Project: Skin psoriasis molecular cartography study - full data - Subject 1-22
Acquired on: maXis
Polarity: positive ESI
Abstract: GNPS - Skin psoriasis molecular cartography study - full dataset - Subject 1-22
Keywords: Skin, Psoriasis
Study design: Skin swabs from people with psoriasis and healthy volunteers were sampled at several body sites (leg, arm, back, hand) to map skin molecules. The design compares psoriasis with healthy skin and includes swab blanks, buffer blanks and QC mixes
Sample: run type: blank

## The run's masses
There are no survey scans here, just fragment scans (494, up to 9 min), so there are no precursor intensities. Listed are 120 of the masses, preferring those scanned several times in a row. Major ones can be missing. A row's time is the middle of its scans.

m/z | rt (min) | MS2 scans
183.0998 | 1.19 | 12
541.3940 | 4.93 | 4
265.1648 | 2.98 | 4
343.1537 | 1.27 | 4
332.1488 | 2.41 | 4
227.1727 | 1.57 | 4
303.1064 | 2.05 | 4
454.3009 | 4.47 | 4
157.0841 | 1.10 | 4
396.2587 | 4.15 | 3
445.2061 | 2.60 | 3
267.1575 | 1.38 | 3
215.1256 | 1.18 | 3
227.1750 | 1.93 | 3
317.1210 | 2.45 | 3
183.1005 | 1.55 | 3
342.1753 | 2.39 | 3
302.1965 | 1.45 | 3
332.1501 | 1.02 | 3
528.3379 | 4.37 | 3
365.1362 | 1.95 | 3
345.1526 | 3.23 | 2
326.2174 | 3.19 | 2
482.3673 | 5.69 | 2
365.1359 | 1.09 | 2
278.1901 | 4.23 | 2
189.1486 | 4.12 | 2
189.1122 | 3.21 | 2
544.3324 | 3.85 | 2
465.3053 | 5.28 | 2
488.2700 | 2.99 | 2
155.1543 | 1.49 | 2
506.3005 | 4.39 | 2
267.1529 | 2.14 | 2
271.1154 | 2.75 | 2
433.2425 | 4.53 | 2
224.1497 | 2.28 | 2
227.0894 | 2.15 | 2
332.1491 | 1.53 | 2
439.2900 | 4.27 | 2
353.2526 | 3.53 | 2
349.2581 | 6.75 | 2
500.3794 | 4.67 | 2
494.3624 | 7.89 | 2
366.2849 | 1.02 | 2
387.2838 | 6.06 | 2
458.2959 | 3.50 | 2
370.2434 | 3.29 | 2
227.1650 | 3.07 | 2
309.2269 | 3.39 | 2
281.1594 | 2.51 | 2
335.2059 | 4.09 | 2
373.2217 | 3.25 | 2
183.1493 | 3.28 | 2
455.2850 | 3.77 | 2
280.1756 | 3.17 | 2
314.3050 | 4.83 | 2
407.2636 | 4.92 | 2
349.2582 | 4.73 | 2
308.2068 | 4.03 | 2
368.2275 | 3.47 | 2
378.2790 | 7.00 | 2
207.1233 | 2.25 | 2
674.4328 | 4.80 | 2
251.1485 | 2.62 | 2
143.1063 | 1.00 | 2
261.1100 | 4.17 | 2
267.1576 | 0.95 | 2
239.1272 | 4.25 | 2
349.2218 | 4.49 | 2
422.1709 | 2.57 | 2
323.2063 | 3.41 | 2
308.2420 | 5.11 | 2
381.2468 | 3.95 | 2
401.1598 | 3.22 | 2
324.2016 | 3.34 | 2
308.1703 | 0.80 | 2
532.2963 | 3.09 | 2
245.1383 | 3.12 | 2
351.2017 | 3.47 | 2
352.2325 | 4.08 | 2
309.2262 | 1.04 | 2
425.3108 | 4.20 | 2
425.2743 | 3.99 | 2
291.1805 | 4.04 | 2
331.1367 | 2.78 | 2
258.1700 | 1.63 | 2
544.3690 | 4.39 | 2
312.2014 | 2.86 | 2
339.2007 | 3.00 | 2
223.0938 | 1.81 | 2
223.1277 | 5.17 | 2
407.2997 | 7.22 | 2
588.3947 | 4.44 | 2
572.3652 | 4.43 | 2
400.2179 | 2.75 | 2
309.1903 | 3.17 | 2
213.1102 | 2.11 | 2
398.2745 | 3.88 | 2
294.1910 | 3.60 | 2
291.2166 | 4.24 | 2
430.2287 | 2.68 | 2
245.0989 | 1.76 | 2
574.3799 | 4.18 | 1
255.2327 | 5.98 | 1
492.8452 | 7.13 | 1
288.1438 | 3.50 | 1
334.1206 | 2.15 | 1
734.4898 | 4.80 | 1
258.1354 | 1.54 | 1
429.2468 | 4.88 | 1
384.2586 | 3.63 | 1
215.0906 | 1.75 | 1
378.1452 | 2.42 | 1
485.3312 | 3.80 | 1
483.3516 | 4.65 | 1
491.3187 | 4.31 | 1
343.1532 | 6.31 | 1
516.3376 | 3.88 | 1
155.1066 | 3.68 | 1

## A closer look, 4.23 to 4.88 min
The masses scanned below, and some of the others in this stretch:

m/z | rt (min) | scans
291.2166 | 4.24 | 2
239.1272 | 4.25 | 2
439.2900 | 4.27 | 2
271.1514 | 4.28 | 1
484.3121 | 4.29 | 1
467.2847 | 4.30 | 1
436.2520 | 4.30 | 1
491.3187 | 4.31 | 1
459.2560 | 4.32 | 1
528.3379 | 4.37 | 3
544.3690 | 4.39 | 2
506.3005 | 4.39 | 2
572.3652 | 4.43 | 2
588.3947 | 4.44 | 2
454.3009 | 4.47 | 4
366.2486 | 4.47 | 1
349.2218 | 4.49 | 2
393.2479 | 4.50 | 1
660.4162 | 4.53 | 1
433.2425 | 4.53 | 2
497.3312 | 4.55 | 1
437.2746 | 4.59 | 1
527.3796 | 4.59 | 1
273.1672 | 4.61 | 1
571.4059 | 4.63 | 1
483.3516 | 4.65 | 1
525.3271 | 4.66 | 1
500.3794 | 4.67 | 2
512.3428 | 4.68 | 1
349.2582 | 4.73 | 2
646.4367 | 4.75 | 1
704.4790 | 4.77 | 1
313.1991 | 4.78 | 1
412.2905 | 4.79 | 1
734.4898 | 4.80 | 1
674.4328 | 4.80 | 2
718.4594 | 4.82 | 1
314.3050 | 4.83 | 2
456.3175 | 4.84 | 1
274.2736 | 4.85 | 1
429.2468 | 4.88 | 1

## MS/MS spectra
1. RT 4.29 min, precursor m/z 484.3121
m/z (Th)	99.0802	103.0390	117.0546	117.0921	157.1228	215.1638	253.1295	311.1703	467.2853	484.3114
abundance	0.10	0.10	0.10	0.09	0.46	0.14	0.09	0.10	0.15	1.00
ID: Likely formula C22H42O10 ([M+NH4]+, ion C22H46NO10+).
Peak formulas, by exact mass:
99.0802 = C6H11O+
103.0390 = C4H7O3+
117.0546 = C5H9O3+
117.0921 = C6H13O2+
157.1228 = C9H17O2+
215.1638 = C12H23O3+
253.1295 = C10H21O7+
311.1703 = C13H27O8+
467.2853 = C22H43O10+ (loss of NH3)
484.3114 = precursor

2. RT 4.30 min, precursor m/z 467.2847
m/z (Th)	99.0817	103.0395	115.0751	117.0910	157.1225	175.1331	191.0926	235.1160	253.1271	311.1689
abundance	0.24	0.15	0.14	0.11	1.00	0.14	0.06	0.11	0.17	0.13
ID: Elutes with scan 1, and together they fit one molecule, C22H42O10, as [M+NH4]+ there and [M+H]+ here. The ion is then C22H43O10+.
Peak formulas, by exact mass:
103.0395 = C4H7O3+
115.0751 = C6H11O2+
117.0910 = C6H13O2+
157.1225 = C9H17O2+
191.0926 = C8H15O5+
235.1160 = C10H19O6+
253.1271 = C10H21O7+
311.1689 = C13H27O8+

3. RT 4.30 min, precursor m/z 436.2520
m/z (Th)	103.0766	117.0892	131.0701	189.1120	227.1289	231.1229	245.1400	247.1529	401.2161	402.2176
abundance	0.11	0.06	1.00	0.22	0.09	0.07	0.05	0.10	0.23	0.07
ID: Tentative composition C20H38NO9+.
Peak formulas, by exact mass:
131.0701 = C6H11O3+
189.1120 = C9H17O4+
227.1289 = C12H19O4+
231.1229 = C11H19O5+
245.1400 = C12H21O5+
247.1529 = C12H23O5+
401.2161 = C20H33O8+ (loss of H2O + NH3)

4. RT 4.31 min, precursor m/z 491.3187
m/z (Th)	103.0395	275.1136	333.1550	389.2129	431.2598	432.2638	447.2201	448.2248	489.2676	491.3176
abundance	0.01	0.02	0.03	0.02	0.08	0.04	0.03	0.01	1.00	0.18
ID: Tentative composition C23H48NaO9+. This ion alone may not settle the call. Some main peaks are unassigned, so the spectrum may be mixed.

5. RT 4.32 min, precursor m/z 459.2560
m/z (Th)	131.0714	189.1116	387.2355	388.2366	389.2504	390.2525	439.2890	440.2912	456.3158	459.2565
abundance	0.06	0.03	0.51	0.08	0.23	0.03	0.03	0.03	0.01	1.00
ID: Likely formula C21H40O9 ([M+Na]+, ion C21H40NaO9+). This ion alone may not settle the call.
Peak formulas, by exact mass:
131.0714 = C6H11O3+
189.1116 = C9H17O4+
459.2565 = precursor

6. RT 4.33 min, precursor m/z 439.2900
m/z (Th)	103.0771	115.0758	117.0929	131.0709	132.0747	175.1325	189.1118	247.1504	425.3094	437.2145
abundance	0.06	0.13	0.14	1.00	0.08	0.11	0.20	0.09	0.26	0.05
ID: Tentative composition C21H43O9+. This ion alone may not settle the call.
Peak formulas, by exact mass:
115.0758 = C6H11O2+
131.0709 = C6H11O3+
189.1118 = C9H17O4+

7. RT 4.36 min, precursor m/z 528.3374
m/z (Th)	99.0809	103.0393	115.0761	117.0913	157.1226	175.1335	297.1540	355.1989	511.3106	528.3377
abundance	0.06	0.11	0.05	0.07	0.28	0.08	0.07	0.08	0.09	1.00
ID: Likely formula C24H46O11 ([M+NH4]+, ion C24H50NO11+).
Peak formulas, by exact mass:
99.0809 = C6H11O+
103.0393 = C4H7O3+
115.0761 = C6H11O2+
117.0913 = C6H13O2+
157.1226 = C9H17O2+
297.1540 = C12H25O8+
511.3106 = C24H47O11+ (loss of NH3)
528.3377 = precursor

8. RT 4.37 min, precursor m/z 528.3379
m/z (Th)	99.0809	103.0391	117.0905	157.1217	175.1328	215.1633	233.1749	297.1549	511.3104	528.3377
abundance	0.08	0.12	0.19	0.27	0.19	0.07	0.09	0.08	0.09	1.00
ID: Likely formula C24H46O11 ([M+NH4]+, ion C24H50NO11+).
Peak formulas, by exact mass:
99.0809 = C6H11O+
103.0391 = C4H7O3+
117.0905 = C6H13O2+
157.1217 = C9H17O2+
215.1633 = C12H23O3+
233.1749 = C12H25O4+
297.1549 = C12H25O8+
511.3104 = C24H47O11+ (loss of NH3)
528.3377 = precursor

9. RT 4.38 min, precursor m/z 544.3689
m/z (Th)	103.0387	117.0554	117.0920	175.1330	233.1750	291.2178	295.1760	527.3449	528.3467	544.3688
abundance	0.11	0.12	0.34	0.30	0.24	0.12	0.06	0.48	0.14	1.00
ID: Precursor loses NH3 to 527.3449. Low-mass fragments fit 117.0920 C6H13O2+, 103.0387 C4H7O3+. No confident formula. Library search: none.

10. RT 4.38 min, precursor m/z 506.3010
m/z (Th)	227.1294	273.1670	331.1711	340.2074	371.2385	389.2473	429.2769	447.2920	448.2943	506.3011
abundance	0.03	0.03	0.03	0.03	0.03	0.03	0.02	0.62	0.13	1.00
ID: Formula candidates: C30H40N3O4+ 0.10. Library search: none.

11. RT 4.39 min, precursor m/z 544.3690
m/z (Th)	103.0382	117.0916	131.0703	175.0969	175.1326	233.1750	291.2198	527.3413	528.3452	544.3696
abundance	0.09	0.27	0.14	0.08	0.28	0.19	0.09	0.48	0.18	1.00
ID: Precursor loses NH3 to 527.3413. Low-mass fragments fit 117.0916 C6H13O2+, 103.0382 C4H7O3+. No confident formula. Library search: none.

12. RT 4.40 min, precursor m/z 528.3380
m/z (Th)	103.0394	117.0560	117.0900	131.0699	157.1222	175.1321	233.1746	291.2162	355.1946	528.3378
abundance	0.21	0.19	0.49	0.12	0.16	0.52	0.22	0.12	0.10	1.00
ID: Tentative composition C24H50NO11+. This scan alone may not settle the call.
Peak formulas, by exact mass:
103.0394 = C4H7O3+
117.0900 = C6H13O2+
131.0699 = C6H11O3+
157.1222 = C9H17O2+
233.1746 = C12H25O4+
291.2162 = C15H31O5+
355.1946 = C15H31O9+
528.3378 = precursor

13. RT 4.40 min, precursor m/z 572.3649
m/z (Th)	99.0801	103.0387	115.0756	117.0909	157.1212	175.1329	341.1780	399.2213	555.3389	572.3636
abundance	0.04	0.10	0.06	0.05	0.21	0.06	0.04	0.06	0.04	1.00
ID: Precursor loses NH3 to 555.3389. Formula candidates: C26H54NO12+ 0.57; C28H56NNaO7P+ 0.14. Top candidate: [M+NH4]+ of C26H50O12. If C26H54NO12+: peaks explained: 555.3389 C26H51O12+, 399.2213 C17H35O10+, 341.1780 C14H29O9+, 157.1212 C9H17O2+, 117.0909 C6H13O2+, 115.0756 C6H11O2+, 103.0387 C4H7O3+, 99.0801 C6H11O+. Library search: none.

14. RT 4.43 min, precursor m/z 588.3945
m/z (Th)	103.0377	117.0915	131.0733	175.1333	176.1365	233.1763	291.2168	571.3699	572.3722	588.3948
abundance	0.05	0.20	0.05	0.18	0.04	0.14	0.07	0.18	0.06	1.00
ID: The ion is C27H58NO12+.
Peak formulas, by exact mass:
103.0377 = C4H7O3+
117.0915 = C6H13O2+
233.1763 = C12H25O4+
291.2168 = C15H31O5+
571.3699 = C27H55O12+ (loss of NH3)
588.3948 = precursor

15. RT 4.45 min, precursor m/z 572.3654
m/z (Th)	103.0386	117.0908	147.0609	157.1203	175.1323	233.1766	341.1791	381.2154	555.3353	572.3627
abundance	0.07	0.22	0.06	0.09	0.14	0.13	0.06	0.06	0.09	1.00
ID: Low-mass fragments fit 103.0386 C4H7O3+. No confident formula. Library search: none.

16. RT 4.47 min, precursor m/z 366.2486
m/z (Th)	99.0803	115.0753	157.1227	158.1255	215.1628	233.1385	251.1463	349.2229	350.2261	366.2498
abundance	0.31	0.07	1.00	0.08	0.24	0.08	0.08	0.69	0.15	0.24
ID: Likely formula C17H32O7 ([M+NH4]+, ion C17H36NO7+).
Peak formulas, by exact mass:
99.0803 = C6H11O+
115.0753 = C6H11O2+
157.1227 = C9H17O2+
215.1628 = C12H23O3+
233.1385 = C11H21O5+
349.2229 = C17H33O7+ (loss of NH3)
366.2498 = precursor

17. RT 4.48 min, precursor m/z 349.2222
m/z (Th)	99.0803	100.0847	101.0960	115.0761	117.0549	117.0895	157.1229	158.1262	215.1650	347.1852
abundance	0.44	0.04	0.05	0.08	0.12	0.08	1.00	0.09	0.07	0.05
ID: Comes out with scan 16, and together they fit one molecule, C17H32O7, as [M+NH4]+ there and [M+H]+ here. That would make the ion C17H33O7+.
Peak formulas, by exact mass:
99.0803 = C6H11O+
101.0960 = C6H13O+
115.0761 = C6H11O2+
117.0549 = C5H9O3+
157.1229 = C9H17O2+
215.1650 = C12H23O3+

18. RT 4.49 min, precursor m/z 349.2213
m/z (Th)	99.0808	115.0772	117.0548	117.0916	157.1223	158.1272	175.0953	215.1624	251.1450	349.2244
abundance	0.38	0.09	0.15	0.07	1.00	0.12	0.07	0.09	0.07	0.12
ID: Appears at about the same time as scan 16, and the two masses fit one molecule, C17H32O7, as [M+NH4]+ there and [M+H]+ here. The ion is then C17H33O7+.
Peak formulas, by exact mass:
99.0808 = C6H11O+
117.0548 = C5H9O3+
117.0916 = C6H13O2+
157.1223 = C9H17O2+
175.0953 = C8H15O4+
215.1624 = C12H23O3+
349.2244 = precursor

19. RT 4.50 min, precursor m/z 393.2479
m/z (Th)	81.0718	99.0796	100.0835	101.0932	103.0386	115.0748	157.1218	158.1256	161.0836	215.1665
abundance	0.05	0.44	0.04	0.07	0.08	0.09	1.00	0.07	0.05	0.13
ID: Tentative composition C19H37O8+. This ion alone may not settle the call.
Peak formulas, by exact mass:
99.0796 = C6H11O+
103.0386 = C4H7O3+
115.0748 = C6H11O2+
157.1218 = C9H17O2+

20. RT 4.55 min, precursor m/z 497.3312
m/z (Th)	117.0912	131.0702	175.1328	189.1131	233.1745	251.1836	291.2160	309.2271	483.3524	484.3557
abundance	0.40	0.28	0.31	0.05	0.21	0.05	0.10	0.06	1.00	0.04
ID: Likely formula C24H48O10 ([M+H]+, ion C24H49O10+).
Chance of each structure for C24H48O10 [M+H]+:
CC(O)COC(C)COC(C)COC(C)COC(C)COC(C)COC(C)COCCC(=O)O: 0.23
CC(O)COC(C)COC(C)COC(C)COC(C)COC(C)COC(C)COC(C)C(=O)O (in silico): 0.09
CC(O)COC(C)COC(C)COC(C)C(=O)OC(C)COC(C)COC(C)COC(C)CO: 0.05
not listed: 0.63
Peak formulas, by exact mass:
117.0912 = C6H13O2+
131.0702 = C6H11O3+
189.1131 = C9H17O4+
233.1745 = C12H25O4+
251.1836 = C12H27O5+
291.2160 = C15H31O5+
309.2271 = C15H33O6+

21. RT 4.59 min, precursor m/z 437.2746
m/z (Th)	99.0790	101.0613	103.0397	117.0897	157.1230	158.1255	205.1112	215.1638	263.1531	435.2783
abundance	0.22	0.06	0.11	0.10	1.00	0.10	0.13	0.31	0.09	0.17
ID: The ion is C21H41O9+. This ion alone may not settle the call.
Peak formulas, by exact mass:
103.0397 = C4H7O3+
117.0897 = C6H13O2+
157.1230 = C9H17O2+
215.1638 = C12H23O3+

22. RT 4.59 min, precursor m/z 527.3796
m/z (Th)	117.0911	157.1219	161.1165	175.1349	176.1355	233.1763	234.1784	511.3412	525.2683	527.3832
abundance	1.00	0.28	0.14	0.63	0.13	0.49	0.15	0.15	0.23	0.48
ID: Likely formula C26H54O10 ([M+H]+, ion C26H55O10+).
Peak formulas, by exact mass:
117.0911 = C6H13O2+
157.1219 = C9H17O2+
161.1165 = C8H17O3+
233.1763 = C12H25O4+
527.3832 = precursor

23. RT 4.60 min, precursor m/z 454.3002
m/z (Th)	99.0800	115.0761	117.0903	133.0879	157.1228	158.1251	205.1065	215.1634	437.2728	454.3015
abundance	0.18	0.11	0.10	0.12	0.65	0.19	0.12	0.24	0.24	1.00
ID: Likely formula C21H40O9 ([M+NH4]+, ion C21H44NO9+).
Peak formulas, by exact mass:
99.0800 = C6H11O+
115.0761 = C6H11O2+
117.0903 = C6H13O2+
157.1228 = C9H17O2+
205.1065 = C9H17O5+
215.1634 = C12H23O3+
437.2728 = C21H41O9+ (loss of NH3)
454.3015 = precursor

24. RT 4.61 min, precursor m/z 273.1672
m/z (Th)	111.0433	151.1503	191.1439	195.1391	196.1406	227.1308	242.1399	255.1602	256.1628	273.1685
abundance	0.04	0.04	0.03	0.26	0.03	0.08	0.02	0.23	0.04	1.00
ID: Tentative composition C14H25O5+. This ion alone may not settle the call.
Peak formulas, by exact mass:
111.0433 = C6H7O2+
191.1439 = C13H19O+
195.1391 = C12H19O2+ (loss of C2H6O3)
255.1602 = C14H23O4+ (loss of H2O)
273.1685 = precursor

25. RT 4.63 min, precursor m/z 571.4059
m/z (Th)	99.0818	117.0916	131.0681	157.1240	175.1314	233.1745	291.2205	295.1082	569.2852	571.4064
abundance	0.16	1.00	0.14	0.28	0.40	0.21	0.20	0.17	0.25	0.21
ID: Low-mass fragments fit 117.0916 C6H13O2+. No confident formula. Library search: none.

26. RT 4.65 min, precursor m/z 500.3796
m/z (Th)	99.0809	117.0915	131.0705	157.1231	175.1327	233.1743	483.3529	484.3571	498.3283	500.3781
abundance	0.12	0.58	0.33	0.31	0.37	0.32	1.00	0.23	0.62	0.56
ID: [M+NH4]+ of C24H50O9; a weak lead is PPG (8), CC(O)COC(C)COC(C)COC(C)COC(C)COC(C)COC(C)COC(C)CO or something close to it.
Chance of each structure for C24H50O9 [M+NH4]+:
PPG (8), CC(O)COC(C)COC(C)COC(C)COC(C)COC(C)COC(C)COC(C)CO: 0.43
not listed: 0.57
Peak formulas, by exact mass:
99.0809 = C6H11O+
117.0915 = C6H13O2+
131.0705 = C6H11O3+
157.1231 = C9H17O2+
233.1743 = C12H25O4+
483.3529 = C24H51O9+ (loss of NH3)
500.3781 = precursor

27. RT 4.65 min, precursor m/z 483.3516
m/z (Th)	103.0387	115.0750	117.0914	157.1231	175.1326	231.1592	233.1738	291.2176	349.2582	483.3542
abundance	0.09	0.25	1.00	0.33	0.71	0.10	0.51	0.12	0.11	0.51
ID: Elutes with scan 26, and together they fit one molecule, C24H50O9, as [M+NH4]+ there and [M+H]+ here. Tentatively PPG (8), CC(O)COC(C)COC(C)COC(C)COC(C)COC(C)COC(C)COC(C)CO (C24H50O9, [M+H]+). Class: Organooxygen compounds.
Chance of each structure for C24H50O9 [M+H]+:
PPG (8), CC(O)COC(C)COC(C)COC(C)COC(C)COC(C)COC(C)COC(C)CO: 0.58
CC(O)COC(C)COC(C)COC(C)COCC(C)OCC(C)OCC(C)OCC(C)O: 0.06
OCCCOCCCOCCCOCCCOCCCOCCCOCCCOCCCO: 0.06
not listed: 0.30
Peak formulas, by exact mass:
103.0387 = C4H7O3+
115.0750 = C6H11O2+
117.0914 = C6H13O2+
157.1231 = C9H17O2+
231.1592 = C12H23O4+
233.1738 = C12H25O4+
291.2176 = C15H31O5+
349.2582 = C18H37O6+
483.3542 = precursor

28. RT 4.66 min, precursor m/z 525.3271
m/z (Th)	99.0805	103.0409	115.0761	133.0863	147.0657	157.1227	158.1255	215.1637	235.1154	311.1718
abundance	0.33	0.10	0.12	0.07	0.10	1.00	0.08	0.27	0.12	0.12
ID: Likely formula C25H48O11 ([M+H]+, ion C25H49O11+).
Peak formulas, by exact mass:
99.0805 = C6H11O+
115.0761 = C6H11O2+
133.0863 = C6H13O3+
147.0657 = C6H11O4+
157.1227 = C9H17O2+
215.1637 = C12H23O3+
311.1718 = C13H27O8+

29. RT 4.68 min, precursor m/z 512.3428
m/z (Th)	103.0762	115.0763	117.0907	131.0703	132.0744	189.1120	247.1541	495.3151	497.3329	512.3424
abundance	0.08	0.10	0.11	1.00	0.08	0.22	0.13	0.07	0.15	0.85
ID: Tentative composition C24H50NO10+.
Peak formulas, by exact mass:
103.0762 = C5H11O2+
115.0763 = C6H11O2+
117.0907 = C6H13O2+
131.0703 = C6H11O3+
189.1120 = C9H17O4+
247.1541 = C12H23O5+
495.3151 = C24H47O10+ (loss of NH3)
512.3424 = precursor

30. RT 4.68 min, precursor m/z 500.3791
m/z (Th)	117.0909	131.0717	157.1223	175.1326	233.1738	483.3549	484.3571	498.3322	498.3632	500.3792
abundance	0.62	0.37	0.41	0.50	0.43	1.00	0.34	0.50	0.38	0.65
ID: Tentative composition C24H54NO9+.
Peak formulas, by exact mass:
117.0909 = C6H13O2+
157.1223 = C9H17O2+
233.1738 = C12H25O4+
483.3549 = C24H51O9+ (loss of NH3)
500.3792 = precursor

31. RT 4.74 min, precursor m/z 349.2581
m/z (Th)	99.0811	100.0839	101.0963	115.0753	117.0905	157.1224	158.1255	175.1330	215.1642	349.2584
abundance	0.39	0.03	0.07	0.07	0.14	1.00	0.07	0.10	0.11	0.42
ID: The ion is C18H37O6+.
Peak formulas, by exact mass:
99.0811 = C6H11O+
101.0963 = C6H13O+
115.0753 = C6H11O2+
117.0905 = C6H13O2+
157.1224 = C9H17O2+
215.1642 = C12H23O3+
349.2584 = precursor

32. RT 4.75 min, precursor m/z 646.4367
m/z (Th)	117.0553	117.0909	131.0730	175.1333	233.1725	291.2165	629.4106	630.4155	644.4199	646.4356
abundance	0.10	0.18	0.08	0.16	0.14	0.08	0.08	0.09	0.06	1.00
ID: Precursor loses NH3 to 629.4106. Low-mass fragments fit 117.0553 C5H9O3+. No confident formula. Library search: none.

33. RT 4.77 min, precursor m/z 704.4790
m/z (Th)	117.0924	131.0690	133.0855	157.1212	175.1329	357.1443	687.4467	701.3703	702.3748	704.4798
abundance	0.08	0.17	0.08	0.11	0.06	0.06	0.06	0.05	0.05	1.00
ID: No confident formula. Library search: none.

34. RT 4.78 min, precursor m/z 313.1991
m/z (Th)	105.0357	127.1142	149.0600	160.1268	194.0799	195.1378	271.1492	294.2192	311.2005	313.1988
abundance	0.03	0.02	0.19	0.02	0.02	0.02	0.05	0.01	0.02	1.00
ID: Tentative composition C17H29O5+. This scan alone may not settle the call.
Peak formulas, by exact mass:
149.0600 = C9H9O2+
195.1378 = C12H19O2+
313.1988 = precursor

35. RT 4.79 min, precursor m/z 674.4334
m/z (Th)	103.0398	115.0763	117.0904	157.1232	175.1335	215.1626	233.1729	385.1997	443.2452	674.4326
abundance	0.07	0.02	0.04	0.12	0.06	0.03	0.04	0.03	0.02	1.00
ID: Low-mass fragments fit 157.1232 C9H17O2+, 115.0763 C6H11O2+. Formula candidates: C33H66NNaO9P+ 0.17; C37H60N3O8+ 0.08. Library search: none.

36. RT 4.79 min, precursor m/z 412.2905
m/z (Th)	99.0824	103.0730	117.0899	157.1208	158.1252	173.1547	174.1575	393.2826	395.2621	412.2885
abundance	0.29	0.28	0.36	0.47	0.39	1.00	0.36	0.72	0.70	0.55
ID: Precursor loses NH3 to 395.2621. Low-mass fragments fit 173.1547 C10H21O2+. No confident formula. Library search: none.

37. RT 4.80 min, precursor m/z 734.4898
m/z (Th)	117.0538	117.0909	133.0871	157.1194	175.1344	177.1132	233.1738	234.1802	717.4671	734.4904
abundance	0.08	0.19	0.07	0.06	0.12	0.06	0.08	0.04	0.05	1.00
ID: Precursor loses NH3 to 717.4671. Low-mass fragments fit 117.0538 C5H9O3+. No confident formula. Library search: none.

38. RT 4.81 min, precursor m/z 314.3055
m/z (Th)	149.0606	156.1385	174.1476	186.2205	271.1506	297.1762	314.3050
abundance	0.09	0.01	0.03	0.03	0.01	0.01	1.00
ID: Likely formula C19H40NO2 ([M]+, ion C19H40NO2+).

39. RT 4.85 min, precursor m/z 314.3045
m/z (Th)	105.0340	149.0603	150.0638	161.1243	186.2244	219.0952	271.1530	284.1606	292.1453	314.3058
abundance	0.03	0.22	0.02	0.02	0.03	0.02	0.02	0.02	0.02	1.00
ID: The ion is C19H40NO2+. This scan alone may not settle the call.

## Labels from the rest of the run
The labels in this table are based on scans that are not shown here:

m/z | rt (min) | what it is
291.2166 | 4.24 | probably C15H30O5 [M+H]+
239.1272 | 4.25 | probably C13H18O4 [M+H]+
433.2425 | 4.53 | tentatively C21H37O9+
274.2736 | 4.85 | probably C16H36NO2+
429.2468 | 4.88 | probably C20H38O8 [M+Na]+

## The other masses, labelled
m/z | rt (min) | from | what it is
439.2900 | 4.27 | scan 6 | tentatively C21H43O9+
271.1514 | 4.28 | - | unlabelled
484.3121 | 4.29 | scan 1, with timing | probably [M+NH4]+ of the molecule that gives 467.2847 (C22H42O10)
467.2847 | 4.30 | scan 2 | probably C22H42O10 [M+H]+
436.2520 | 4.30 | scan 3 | tentatively C20H38NO9+
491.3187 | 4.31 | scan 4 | tentatively C23H48NaO9+ (the spectrum may be mixed)
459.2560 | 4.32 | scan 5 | probably C21H40O9 [M+Na]+
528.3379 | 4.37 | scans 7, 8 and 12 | probably C24H46O11 [M+NH4]+
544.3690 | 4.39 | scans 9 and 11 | unlabelled
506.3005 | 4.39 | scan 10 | unlabelled
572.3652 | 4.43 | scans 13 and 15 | unlabelled
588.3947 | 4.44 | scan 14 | C27H58NO12+
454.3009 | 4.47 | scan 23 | probably C21H40O9 [M+NH4]+
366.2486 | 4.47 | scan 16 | probably C17H32O7 [M+NH4]+
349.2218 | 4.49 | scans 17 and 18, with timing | probably [M+H]+ of the molecule that gives 366.2486 (C17H32O7)
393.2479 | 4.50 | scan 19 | tentatively C19H37O8+
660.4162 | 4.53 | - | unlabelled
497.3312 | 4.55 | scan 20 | probably C24H48O10 [M+H]+
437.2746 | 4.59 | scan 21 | probably C21H41O9+
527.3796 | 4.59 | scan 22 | probably C26H54O10 [M+H]+
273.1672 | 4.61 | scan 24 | tentatively C14H25O5+
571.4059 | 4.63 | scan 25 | unlabelled
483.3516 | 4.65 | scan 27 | tentatively PPG (8), C24H50O9 [M+H]+, usually a lab contaminant
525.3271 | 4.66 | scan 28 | probably C25H48O11 [M+H]+
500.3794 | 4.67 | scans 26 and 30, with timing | probably [M+NH4]+ of the molecule that gives 483.3516 (tentatively PPG (8)), usually a lab contaminant
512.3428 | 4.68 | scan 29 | tentatively C24H50NO10+
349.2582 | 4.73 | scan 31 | C18H37O6+
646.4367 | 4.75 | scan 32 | unlabelled
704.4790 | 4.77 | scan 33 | unlabelled
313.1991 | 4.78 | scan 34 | tentatively C17H29O5+
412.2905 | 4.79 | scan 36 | unlabelled
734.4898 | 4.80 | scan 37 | unlabelled
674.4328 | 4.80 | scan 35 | unlabelled
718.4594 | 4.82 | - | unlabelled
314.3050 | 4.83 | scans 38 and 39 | probably C19H40NO2 [M]+
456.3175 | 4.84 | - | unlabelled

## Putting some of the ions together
- At 4.30 min, 2 masses probably come from one molecule, C22H42O10: 467.2847 [M+H]+ and 484.3121 [M+NH4]+.
- At 4.47 min, 2 masses probably come from one molecule, C17H32O7: 366.2486 [M+NH4]+ and 349.2218 [M+H]+.
- At 4.65 min, 2 masses probably come from one molecule, tentatively PPG (8) (C24H50O9), usually a lab contaminant: 483.3516 [M+H]+ and 500.3794 [M+NH4]+.